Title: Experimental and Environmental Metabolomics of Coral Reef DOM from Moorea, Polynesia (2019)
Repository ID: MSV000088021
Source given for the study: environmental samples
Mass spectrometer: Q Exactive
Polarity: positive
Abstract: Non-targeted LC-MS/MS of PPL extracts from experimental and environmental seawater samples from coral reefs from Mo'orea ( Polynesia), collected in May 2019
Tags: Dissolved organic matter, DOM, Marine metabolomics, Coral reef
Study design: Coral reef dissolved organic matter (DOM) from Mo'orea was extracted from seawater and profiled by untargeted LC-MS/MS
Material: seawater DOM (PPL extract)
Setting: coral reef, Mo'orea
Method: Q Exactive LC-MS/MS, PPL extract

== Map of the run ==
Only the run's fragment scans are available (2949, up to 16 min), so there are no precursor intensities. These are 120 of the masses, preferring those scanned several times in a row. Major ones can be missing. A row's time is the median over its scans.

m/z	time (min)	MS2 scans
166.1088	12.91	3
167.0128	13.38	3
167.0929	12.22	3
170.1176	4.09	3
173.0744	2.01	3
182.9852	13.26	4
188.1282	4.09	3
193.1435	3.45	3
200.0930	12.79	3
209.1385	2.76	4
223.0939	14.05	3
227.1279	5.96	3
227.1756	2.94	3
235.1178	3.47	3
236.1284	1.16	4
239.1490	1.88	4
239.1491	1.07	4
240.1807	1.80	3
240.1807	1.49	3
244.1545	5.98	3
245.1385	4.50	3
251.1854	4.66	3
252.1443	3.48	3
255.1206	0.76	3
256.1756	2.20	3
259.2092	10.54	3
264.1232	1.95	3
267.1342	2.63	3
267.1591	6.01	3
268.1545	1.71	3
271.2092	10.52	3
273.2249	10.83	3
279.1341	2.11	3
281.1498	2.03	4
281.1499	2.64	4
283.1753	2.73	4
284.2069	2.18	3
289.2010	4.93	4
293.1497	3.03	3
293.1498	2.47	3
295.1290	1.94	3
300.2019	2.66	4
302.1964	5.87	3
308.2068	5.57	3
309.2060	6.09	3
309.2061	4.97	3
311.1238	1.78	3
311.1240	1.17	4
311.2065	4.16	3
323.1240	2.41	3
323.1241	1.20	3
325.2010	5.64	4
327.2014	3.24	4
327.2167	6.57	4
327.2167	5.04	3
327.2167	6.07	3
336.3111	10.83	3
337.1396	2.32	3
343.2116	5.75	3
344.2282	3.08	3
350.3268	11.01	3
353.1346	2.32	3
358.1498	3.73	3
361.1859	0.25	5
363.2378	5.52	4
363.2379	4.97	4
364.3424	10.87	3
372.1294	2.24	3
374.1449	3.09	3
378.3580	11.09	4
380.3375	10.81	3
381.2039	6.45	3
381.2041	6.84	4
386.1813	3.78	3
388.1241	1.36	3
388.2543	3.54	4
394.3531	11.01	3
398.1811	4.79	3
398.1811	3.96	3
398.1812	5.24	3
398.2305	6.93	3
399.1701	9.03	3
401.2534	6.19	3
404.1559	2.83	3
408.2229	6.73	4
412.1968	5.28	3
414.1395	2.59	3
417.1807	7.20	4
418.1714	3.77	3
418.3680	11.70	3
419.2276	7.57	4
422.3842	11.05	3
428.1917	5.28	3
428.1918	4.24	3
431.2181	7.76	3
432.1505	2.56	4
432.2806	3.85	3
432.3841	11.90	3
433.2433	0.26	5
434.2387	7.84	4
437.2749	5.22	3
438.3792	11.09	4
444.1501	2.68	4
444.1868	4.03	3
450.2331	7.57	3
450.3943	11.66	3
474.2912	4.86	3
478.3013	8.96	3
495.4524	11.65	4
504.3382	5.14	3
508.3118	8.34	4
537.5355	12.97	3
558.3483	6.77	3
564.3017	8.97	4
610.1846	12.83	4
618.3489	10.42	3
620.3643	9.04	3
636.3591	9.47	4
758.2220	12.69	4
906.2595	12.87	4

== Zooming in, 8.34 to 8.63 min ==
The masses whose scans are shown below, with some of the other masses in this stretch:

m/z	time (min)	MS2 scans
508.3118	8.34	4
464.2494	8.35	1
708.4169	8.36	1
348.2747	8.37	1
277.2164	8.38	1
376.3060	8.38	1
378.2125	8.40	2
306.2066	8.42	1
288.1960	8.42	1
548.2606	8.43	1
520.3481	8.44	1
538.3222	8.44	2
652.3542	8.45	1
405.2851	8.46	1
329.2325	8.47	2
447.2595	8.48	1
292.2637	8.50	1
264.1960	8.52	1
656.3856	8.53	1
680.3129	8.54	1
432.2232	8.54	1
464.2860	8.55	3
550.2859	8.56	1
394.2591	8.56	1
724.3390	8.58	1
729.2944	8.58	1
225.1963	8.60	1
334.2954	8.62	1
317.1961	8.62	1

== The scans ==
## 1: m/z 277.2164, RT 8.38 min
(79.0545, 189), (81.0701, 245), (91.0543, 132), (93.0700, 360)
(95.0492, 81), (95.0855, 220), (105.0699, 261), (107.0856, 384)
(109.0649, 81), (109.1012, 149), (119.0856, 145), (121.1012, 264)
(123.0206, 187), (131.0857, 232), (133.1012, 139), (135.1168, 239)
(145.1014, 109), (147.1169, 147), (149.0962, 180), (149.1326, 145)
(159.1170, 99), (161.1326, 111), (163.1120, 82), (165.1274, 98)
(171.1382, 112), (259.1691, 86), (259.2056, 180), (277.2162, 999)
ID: Ion formula C18H29O2+; adduct and structure open. Estimated probability 1.00.
Peaks:
  m/z 79.0545 C6H7+
  m/z 81.0701 C6H9+
  m/z 91.0543 C7H7+
  m/z 93.0700 C7H9+
  m/z 95.0492 C6H7O+
  m/z 95.0855 C7H11+
  m/z 105.0699 C8H9+
  m/z 107.0856 C8H11+
  m/z 109.0649 C7H9O+
  m/z 109.1012 C8H13+
  m/z 119.0856 C9H11+
  m/z 121.1012 C9H13+
  m/z 131.0857 C10H11+
  m/z 133.1012 C10H13+
  m/z 135.1168 C10H15+
  m/z 145.1014 C11H13+
  m/z 147.1169 C11H15+
  m/z 149.0962 C10H13O+
  m/z 149.1326 C11H17+
  m/z 159.1170 C12H15+
  m/z 161.1326 C12H17+
  m/z 163.1120 C11H15O+
  m/z 165.1274 C11H17O+
  m/z 171.1382 C10H19O2+
  m/z 259.2056 C18H27O+ (loss of H2O)
  m/z 277.2162 precursor

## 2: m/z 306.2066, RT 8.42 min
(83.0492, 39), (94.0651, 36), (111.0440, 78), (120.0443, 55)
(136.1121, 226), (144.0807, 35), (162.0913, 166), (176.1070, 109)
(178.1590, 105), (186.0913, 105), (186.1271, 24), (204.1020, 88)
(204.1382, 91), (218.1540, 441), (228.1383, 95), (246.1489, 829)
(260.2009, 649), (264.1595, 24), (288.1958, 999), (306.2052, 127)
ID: Ion C18H28NO3+, likely [M+H]+ of C18H27NO3; structure open. Estimated probability 1.00.
Peaks:
  m/z 111.0440 C6H7O2+
  m/z 120.0443 C7H6NO+
  m/z 136.1121 C9H14N+
  m/z 162.0913 C10H12NO+
  m/z 176.1070 C11H14NO+
  m/z 178.1590 C12H20N+
  m/z 204.1020 C12H14NO2+
  m/z 204.1382 C13H18NO+
  m/z 218.1540 C14H20NO+ (loss of C4H8O2)
  m/z 228.1383 C15H18NO+
  m/z 246.1489 C15H20NO2+ (loss of C3H8O)
  m/z 260.2009 C17H26NO+ (loss of CH2O2)
  m/z 288.1958 C18H26NO2+ (loss of H2O)
  m/z 306.2052 precursor
Chance of each structure for C18H27NO3 [M+H]+:
  6-[2,6-di(propan-2-yl)anilino]-6-oxohexanoic acid, CC(C)c1cccc(C(C)C)c1NC(=O)CCCCC(=O)O (0.44)
  6-[2,4-di(propan-2-yl)anilino]-6-oxohexanoic acid, CC(C)c1ccc(NC(=O)CCCCC(=O)O)c(C(C)C)c1 (0.06)
  other (0.50)

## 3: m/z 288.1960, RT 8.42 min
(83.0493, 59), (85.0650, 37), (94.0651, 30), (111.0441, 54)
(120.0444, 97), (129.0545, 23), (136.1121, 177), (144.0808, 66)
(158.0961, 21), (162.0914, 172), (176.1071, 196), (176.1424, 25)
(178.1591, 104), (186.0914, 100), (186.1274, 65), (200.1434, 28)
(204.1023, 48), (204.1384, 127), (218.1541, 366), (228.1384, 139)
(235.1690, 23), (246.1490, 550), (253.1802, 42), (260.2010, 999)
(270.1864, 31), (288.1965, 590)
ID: Elutes with scan 2, and the two masses fit one molecule, C18H27NO3, as [M+H]+ there and [M+H-H2O]+ here. So this ion is probably C18H26NO2+.
Peaks:
  m/z 83.0493 C5H7O+
  m/z 111.0441 C6H7O2+
  m/z 120.0444 C7H6NO+
  m/z 136.1121 C9H14N+
  m/z 144.0808 C10H10N+
  m/z 162.0914 C10H12NO+
  m/z 176.1071 C11H14NO+
  m/z 178.1591 C12H20N+
  m/z 186.0914 C12H12NO+
  m/z 186.1274 C13H16N+
  m/z 204.1023 C12H14NO2+ (loss of C6H12)
  m/z 204.1384 C13H18NO+ (loss of C5H8O)
  m/z 218.1541 C14H20NO+ (loss of C4H6O)
  m/z 228.1384 C15H18NO+ (loss of C3H8O)
  m/z 246.1490 C15H20NO2+ (loss of C3H6)
  m/z 260.2010 C17H26NO+ (loss of CO)
  m/z 288.1965 precursor

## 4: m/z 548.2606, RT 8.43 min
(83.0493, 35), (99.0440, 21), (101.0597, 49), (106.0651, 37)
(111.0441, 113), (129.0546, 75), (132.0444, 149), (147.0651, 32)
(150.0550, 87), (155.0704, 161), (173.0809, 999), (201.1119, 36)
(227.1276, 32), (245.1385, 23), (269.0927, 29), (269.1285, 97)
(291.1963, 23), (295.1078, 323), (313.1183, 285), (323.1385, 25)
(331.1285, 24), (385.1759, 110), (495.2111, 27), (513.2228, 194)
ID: Ion C27H38N3O9+, likely [M+NH4]+ of C27H34N2O9; structure open. Estimated probability 0.97.
Peaks:
  m/z 101.0597 C5H9O2+
  m/z 111.0441 C6H7O2+
  m/z 132.0444 C8H6NO+
  m/z 150.0550 C8H8NO2+
  m/z 155.0704 C8H11O3+
  m/z 173.0809 C8H13O4+
  m/z 269.1285 C16H17N2O2+
  m/z 295.1078 C17H15N2O3+
  m/z 313.1183 C17H17N2O4+
  m/z 385.1759 C21H25N2O5+
  m/z 513.2228 C27H33N2O8+ (loss of H2O + NH3)

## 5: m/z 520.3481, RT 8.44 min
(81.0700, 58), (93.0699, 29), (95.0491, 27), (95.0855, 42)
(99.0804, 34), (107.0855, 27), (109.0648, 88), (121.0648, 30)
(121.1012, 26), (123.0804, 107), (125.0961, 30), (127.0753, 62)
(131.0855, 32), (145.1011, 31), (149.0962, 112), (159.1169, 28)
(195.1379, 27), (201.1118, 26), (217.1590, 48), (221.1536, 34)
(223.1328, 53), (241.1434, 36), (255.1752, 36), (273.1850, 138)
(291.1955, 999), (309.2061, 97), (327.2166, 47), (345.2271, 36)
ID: Ion formula C26H50NO9+; adduct and structure open. This scan alone may not settle the call. Some main peaks are unassigned, so the spectrum may be mixed.

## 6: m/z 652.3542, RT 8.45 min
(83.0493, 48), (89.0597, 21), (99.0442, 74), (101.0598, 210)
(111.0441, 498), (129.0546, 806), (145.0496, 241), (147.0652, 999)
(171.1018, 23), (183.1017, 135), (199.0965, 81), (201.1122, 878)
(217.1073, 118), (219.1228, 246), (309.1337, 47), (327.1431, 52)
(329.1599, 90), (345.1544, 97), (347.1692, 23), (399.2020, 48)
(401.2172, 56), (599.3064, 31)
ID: Ion C30H54NO14+, likely [M+NH4]+ of C30H50O14; structure open. Estimated probability 0.74.
Peaks:
  m/z 83.0493 C5H7O+
  m/z 99.0442 C5H7O2+
  m/z 101.0598 C5H9O2+
  m/z 111.0441 C6H7O2+
  m/z 145.0496 C6H9O4+
  m/z 147.0652 C6H11O4+
  m/z 183.1017 C10H15O3+
  m/z 199.0965 C10H15O4+
  m/z 201.1122 C10H17O4+
  m/z 217.1073 C10H17O5+
  m/z 219.1228 C10H19O5+
  m/z 309.1337 C16H21O6+
  m/z 327.1431 C16H23O7+
  m/z 329.1599 C16H25O7+
  m/z 345.1544 C16H25O8+
  m/z 399.2020 C20H31O8+
  m/z 401.2172 C20H33O8+

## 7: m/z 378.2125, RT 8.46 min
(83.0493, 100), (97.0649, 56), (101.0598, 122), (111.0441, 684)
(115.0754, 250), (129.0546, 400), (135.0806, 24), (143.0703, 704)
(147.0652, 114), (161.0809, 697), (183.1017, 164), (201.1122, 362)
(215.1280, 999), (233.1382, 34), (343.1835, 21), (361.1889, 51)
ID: Ion C17H32NO8+, likely [M+NH4]+ of C17H28O8; structure open. Estimated probability 1.00. Likely class: Carboxylic acids and derivatives.
Peaks:
  m/z 83.0493 C5H7O+
  m/z 97.0649 C6H9O+
  m/z 101.0598 C5H9O2+
  m/z 111.0441 C6H7O2+
  m/z 115.0754 C6H11O2+
  m/z 143.0703 C7H11O3+
  m/z 147.0652 C6H11O4+
  m/z 161.0809 C7H13O4+
  m/z 183.1017 C10H15O3+
  m/z 201.1122 C10H17O4+
  m/z 215.1280 C11H19O4+
Chance of each structure for C17H28O8 [M+NH4]+:
  COC(=O)CCCCC(=O)OCCCCOC(=O)CCCCC(=O)O (in silico) (0.07)
  O=C(O)CCCCCC(=O)OCCCCOC(=O)CCCCC(=O)O (in silico) (0.04)
  other (0.89)

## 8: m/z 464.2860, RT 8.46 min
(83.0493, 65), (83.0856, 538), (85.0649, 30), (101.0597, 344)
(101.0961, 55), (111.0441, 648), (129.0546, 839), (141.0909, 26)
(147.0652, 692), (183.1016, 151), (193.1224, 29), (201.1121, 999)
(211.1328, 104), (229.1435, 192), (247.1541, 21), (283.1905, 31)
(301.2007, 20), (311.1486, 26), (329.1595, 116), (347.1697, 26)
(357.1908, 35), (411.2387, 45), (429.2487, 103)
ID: Ion C22H42NO9+, likely [M+NH4]+ of C22H38O9; structure open. Estimated probability 0.98.
Peaks:
  m/z 83.0493 C5H7O+
  m/z 83.0856 C6H11+
  m/z 101.0597 C5H9O2+
  m/z 101.0961 C6H13O+
  m/z 111.0441 C6H7O2+
  m/z 147.0652 C6H11O4+
  m/z 183.1016 C10H15O3+
  m/z 201.1121 C10H17O4+
  m/z 211.1328 C12H19O3+
  m/z 229.1435 C12H21O4+
  m/z 411.2387 C22H35O7+ (loss of 2 H2O + NH3)
  m/z 429.2487 C22H37O8+ (loss of H2O + NH3)

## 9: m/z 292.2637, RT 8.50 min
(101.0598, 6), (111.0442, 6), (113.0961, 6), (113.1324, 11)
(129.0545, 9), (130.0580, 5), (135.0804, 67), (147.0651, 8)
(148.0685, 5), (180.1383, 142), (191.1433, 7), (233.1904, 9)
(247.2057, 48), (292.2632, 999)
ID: Ion C19H34NO+, likely [M+H]+ of C19H33NO; structure open. Estimated probability 0.98.
Peaks:
  m/z 113.0961 C7H13O+
  m/z 113.1324 C8H17+
  m/z 135.0804 C9H11O+
  m/z 180.1383 C11H18NO+
  m/z 191.1433 C13H19O+
  m/z 233.1904 C16H25O+ (loss of C3H9N)
  m/z 247.2057 C17H27O+ (loss of C2H7N)
  m/z 292.2632 precursor

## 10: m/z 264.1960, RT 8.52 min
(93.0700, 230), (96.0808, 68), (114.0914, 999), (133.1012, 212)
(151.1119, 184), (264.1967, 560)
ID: Ion formula C16H26NO2+; adduct and structure open. Estimated probability 1.00.
Peaks:
  m/z 93.0700 C7H9+
  m/z 96.0808 C6H10N+
  m/z 114.0914 C6H12NO+
  m/z 133.1012 C10H13+
  m/z 151.1119 C10H15O+
  m/z 264.1967 precursor

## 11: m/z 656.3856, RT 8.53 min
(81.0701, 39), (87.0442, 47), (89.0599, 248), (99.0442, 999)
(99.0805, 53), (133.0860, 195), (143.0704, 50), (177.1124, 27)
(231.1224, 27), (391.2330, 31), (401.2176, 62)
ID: Ion C30H58NO14+, likely [M+NH4]+ of C30H54O14; structure open. Estimated probability 0.99. Likely class: Carboxylic acids and derivatives.
Peaks:
  m/z 87.0442 C4H7O2+
  m/z 89.0599 C4H9O2+
  m/z 99.0442 C5H7O2+
  m/z 99.0805 C6H11O+
  m/z 133.0860 C6H13O3+
  m/z 143.0704 C7H11O3+

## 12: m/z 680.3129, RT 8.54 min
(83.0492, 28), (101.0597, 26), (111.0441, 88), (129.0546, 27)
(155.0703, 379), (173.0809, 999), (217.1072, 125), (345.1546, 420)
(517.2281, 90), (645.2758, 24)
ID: Ion C30H50NO16+, likely [M+NH4]+ of C30H46O16; structure open. Estimated probability 0.91.
Peaks:
  m/z 111.0441 C6H7O2+
  m/z 155.0703 C8H11O3+
  m/z 173.0809 C8H13O4+
  m/z 217.1072 C10H17O5+
  m/z 345.1546 C16H25O8+
  m/z 517.2281 C24H37O12+
Chance of each structure for C30H46O16 [M+NH4]+:
  O=C(O)CCCCC(=O)OCCOC(=O)CCCCC(=O)OCCOC(=O)CCCCC(=O)OCCOC(=O)CCCCC(=O)O (in silico) (0.19)
  other (0.81)

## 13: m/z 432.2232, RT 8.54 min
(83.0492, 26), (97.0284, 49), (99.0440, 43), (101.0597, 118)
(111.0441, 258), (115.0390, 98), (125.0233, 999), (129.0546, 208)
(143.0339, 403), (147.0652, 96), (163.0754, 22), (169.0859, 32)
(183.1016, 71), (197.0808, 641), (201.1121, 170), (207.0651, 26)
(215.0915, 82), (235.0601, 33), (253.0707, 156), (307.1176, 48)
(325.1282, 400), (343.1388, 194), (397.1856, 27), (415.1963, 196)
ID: Ion C20H34NO9+, likely [M+NH4]+ of C20H30O9; structure open. Estimated probability 0.98.
Peaks:
  m/z 97.0284 C5H5O2+
  m/z 99.0440 C5H7O2+
  m/z 101.0597 C5H9O2+
  m/z 111.0441 C6H7O2+
  m/z 115.0390 C5H7O3+
  m/z 125.0233 C6H5O3+
  m/z 143.0339 C6H7O4+
  m/z 147.0652 C6H11O4+
  m/z 183.1016 C10H15O3+
  m/z 197.0808 C10H13O4+
  m/z 201.1121 C10H17O4+
  m/z 215.0915 C10H15O5+
  m/z 343.1388 C16H23O8+ (loss of C4H11NO)
  m/z 415.1963 C20H31O9+ (loss of NH3)

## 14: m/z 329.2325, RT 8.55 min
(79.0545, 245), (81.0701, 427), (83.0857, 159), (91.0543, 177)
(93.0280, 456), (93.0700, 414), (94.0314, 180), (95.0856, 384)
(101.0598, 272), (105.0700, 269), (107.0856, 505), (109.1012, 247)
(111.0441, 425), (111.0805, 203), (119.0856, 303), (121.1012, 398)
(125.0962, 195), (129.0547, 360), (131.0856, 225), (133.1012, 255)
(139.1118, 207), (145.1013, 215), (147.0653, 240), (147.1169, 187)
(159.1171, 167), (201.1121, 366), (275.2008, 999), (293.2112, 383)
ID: Ion C18H33O5+, likely [M+H]+ of C18H32O5; structure open. Estimated probability 0.79.
Peaks:
  m/z 79.0545 C6H7+
  m/z 81.0701 C6H9+
  m/z 83.0857 C6H11+
  m/z 91.0543 C7H7+
  m/z 93.0700 C7H9+
  m/z 95.0856 C7H11+
  m/z 101.0598 C5H9O2+
  m/z 105.0700 C8H9+
  m/z 107.0856 C8H11+
  m/z 109.1012 C8H13+
  m/z 111.0441 C6H7O2+
  m/z 111.0805 C7H11O+
  m/z 119.0856 C9H11+
  m/z 121.1012 C9H13+
  m/z 125.0962 C8H13O+
  m/z 131.0856 C10H11+
  m/z 133.1012 C10H13+
  m/z 139.1118 C9H15O+
  m/z 145.1013 C11H13+
  m/z 147.0653 C6H11O4+
  m/z 147.1169 C11H15+
  m/z 159.1171 C12H15+
  m/z 201.1121 C10H17O4+
  m/z 275.2008 C18H27O2+ (loss of 3 H2O)
  m/z 293.2112 C18H29O3+ (loss of 2 H2O)

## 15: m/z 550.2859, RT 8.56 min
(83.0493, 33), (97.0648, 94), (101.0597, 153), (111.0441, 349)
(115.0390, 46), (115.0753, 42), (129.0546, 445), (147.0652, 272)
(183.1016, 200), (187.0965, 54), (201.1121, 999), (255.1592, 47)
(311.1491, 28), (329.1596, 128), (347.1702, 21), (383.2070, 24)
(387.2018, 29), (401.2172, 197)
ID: Ion C25H44NO12+, likely [M+NH4]+ of C25H40O12; structure open. Estimated probability 0.98. Likely class: Carboxylic acids and derivatives.
Peaks:
  m/z 97.0648 C6H9O+
  m/z 101.0597 C5H9O2+
  m/z 111.0441 C6H7O2+
  m/z 115.0390 C5H7O3+
  m/z 115.0753 C6H11O2+
  m/z 147.0652 C6H11O4+
  m/z 183.1016 C10H15O3+
  m/z 187.0965 C9H15O4+
  m/z 201.1121 C10H17O4+
  m/z 255.1592 C14H23O4+
  m/z 329.1596 C16H25O7+
  m/z 401.2172 C20H33O8+

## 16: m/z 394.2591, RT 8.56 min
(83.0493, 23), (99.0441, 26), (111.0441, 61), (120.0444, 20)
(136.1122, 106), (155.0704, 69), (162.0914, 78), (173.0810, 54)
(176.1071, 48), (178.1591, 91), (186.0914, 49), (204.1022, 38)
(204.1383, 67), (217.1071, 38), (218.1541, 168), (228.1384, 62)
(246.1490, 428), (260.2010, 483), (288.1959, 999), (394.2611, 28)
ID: Ion C22H36NO5+, likely [M+H]+ of C22H35NO5; structure open. Estimated probability 1.00.
Peaks:
  m/z 111.0441 C6H7O2+
  m/z 136.1122 C9H14N+
  m/z 155.0704 C8H11O3+
  m/z 162.0914 C10H12NO+
  m/z 173.0810 C8H13O4+
  m/z 176.1071 C11H14NO+
  m/z 178.1591 C12H20N+
  m/z 186.0914 C12H12NO+
  m/z 204.1383 C13H18NO+
  m/z 218.1541 C14H20NO+
  m/z 246.1490 C15H20NO2+
  m/z 260.2010 C17H26NO+
  m/z 288.1959 C18H26NO2+
  m/z 394.2611 precursor

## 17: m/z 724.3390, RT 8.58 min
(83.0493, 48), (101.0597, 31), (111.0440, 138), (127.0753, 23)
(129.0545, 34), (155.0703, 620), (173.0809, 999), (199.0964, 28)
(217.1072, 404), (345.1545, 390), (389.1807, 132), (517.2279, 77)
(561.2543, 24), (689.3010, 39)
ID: Ion C32H54NO17+, likely [M+NH4]+ of C32H50O17; structure open. Estimated probability 0.77.
Peaks:
  m/z 83.0493 C5H7O+
  m/z 111.0440 C6H7O2+
  m/z 155.0703 C8H11O3+
  m/z 173.0809 C8H13O4+
  m/z 217.1072 C10H17O5+
  m/z 345.1545 C16H25O8+
  m/z 389.1807 C18H29O9+
  m/z 517.2279 C24H37O12+

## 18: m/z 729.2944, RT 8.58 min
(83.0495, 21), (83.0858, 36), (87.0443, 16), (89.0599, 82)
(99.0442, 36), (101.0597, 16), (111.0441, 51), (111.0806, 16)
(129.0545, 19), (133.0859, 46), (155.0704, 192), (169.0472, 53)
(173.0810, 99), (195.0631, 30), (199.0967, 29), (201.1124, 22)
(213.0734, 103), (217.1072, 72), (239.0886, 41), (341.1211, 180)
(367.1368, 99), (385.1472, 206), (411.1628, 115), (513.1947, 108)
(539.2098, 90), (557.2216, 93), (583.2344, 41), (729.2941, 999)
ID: Appears at about the same time as scan 17, and the two masses fit one molecule, C32H50O17, as [M+NH4]+ there and [M+Na]+ here. The ion is then C32H50NaO17+.
Peaks:
  m/z 83.0495 C5H7O+
  m/z 83.0858 C6H11+
  m/z 87.0443 C4H7O2+
  m/z 89.0599 C4H9O2+
  m/z 99.0442 C5H7O2+
  m/z 101.0597 C5H9O2+
  m/z 111.0441 C6H7O2+
  m/z 111.0806 C7H11O+
  m/z 133.0859 C6H13O3+
  m/z 155.0704 C8H11O3+
  m/z 169.0472 C6H10NaO4+
  m/z 173.0810 C8H13O4+
  m/z 195.0631 C8H12NaO4+
  m/z 199.0967 C10H15O4+
  m/z 201.1124 C10H17O4+
  m/z 213.0734 C8H14NaO5+
  m/z 217.1072 C10H17O5+
  m/z 239.0886 C10H16NaO5+
  m/z 341.1211 C14H22NaO8+
  m/z 367.1368 C16H24NaO8+
  m/z 385.1472 C16H26NaO9+
  m/z 411.1628 C18H28NaO9+
  m/z 513.1947 C22H34NaO12+
  m/z 539.2098 C24H36NaO12+
  m/z 729.2941 precursor

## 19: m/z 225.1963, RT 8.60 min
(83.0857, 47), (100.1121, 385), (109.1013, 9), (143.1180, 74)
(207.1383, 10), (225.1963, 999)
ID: Dicyclohexylurea, O=C(NC1CCCCC1)NC1CCCCC1; C13H24N2O, [M+H]+. No standard was run. Estimated probability 0.98. Likely class: Organic carbonic acids and derivatives.
Peaks:
  m/z 83.0857 C6H11+ from *C1CCCCC1
  m/z 100.1121 C6H14N+ from *NC1CCCCC1
  m/z 143.1180 C7H15N2O+ from *NC(=O)NC1CCCCC1
  m/z 225.1963 precursor
Chance of each structure for C13H24N2O [M+H]+:
  Dicyclohexylurea, O=C(NC1CCCCC1)NC1CCCCC1 (0.98)
  other (0.02)

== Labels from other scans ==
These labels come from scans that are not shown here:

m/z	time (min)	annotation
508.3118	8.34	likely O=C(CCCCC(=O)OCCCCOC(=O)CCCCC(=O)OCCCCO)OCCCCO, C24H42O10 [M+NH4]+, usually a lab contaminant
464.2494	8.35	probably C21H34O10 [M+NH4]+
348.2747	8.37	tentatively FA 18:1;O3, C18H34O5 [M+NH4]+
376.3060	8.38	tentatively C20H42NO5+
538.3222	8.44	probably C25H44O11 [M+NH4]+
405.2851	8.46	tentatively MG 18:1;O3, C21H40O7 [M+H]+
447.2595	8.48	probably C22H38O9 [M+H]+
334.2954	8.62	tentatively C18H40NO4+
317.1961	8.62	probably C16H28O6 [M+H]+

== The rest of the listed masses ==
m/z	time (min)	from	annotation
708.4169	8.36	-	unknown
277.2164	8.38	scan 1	C18H29O2+
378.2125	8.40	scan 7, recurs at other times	probably C17H28O8 [M+NH4]+ (perhaps background, or a peak's tail)
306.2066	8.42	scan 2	probably C18H27NO3 [M+H]+
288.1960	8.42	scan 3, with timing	probably [M+H-H2O]+ of the molecule that gives 306.2066 (C18H27NO3)
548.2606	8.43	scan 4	probably C27H34N2O9 [M+NH4]+
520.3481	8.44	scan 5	probably C26H50NO9+ (the spectrum may be mixed)
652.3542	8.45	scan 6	probably C30H50O14 [M+NH4]+
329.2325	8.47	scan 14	probably C18H32O5 [M+H]+
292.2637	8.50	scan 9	probably C19H33NO [M+H]+
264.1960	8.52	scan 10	C16H26NO2+
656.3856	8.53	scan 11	probably C30H54O14 [M+NH4]+
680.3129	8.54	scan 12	probably C30H46O16 [M+NH4]+
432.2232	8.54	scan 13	probably C20H30O9 [M+NH4]+
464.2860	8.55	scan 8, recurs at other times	probably C22H38O9 [M+NH4]+ (perhaps background, or a peak's tail)
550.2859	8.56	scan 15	probably C25H40O12 [M+NH4]+
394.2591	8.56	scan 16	probably C22H35NO5 [M+H]+
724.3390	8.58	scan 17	probably C32H50O17 [M+NH4]+
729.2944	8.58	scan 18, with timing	probably [M+Na]+ of the molecule that gives 724.3390 (C32H50O17)
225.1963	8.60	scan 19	Dicyclohexylurea, C13H24N2O [M+H]+, usually a lab contaminant

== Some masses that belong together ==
- At 8.42 min, 2 masses probably come from one molecule, C18H27NO3: 306.2066 [M+H]+ and 288.1960 [M+H-H2O]+.
- At 8.58 min, 2 masses probably come from one molecule, C32H50O17: 724.3390 [M+NH4]+ and 729.2944 [M+Na]+.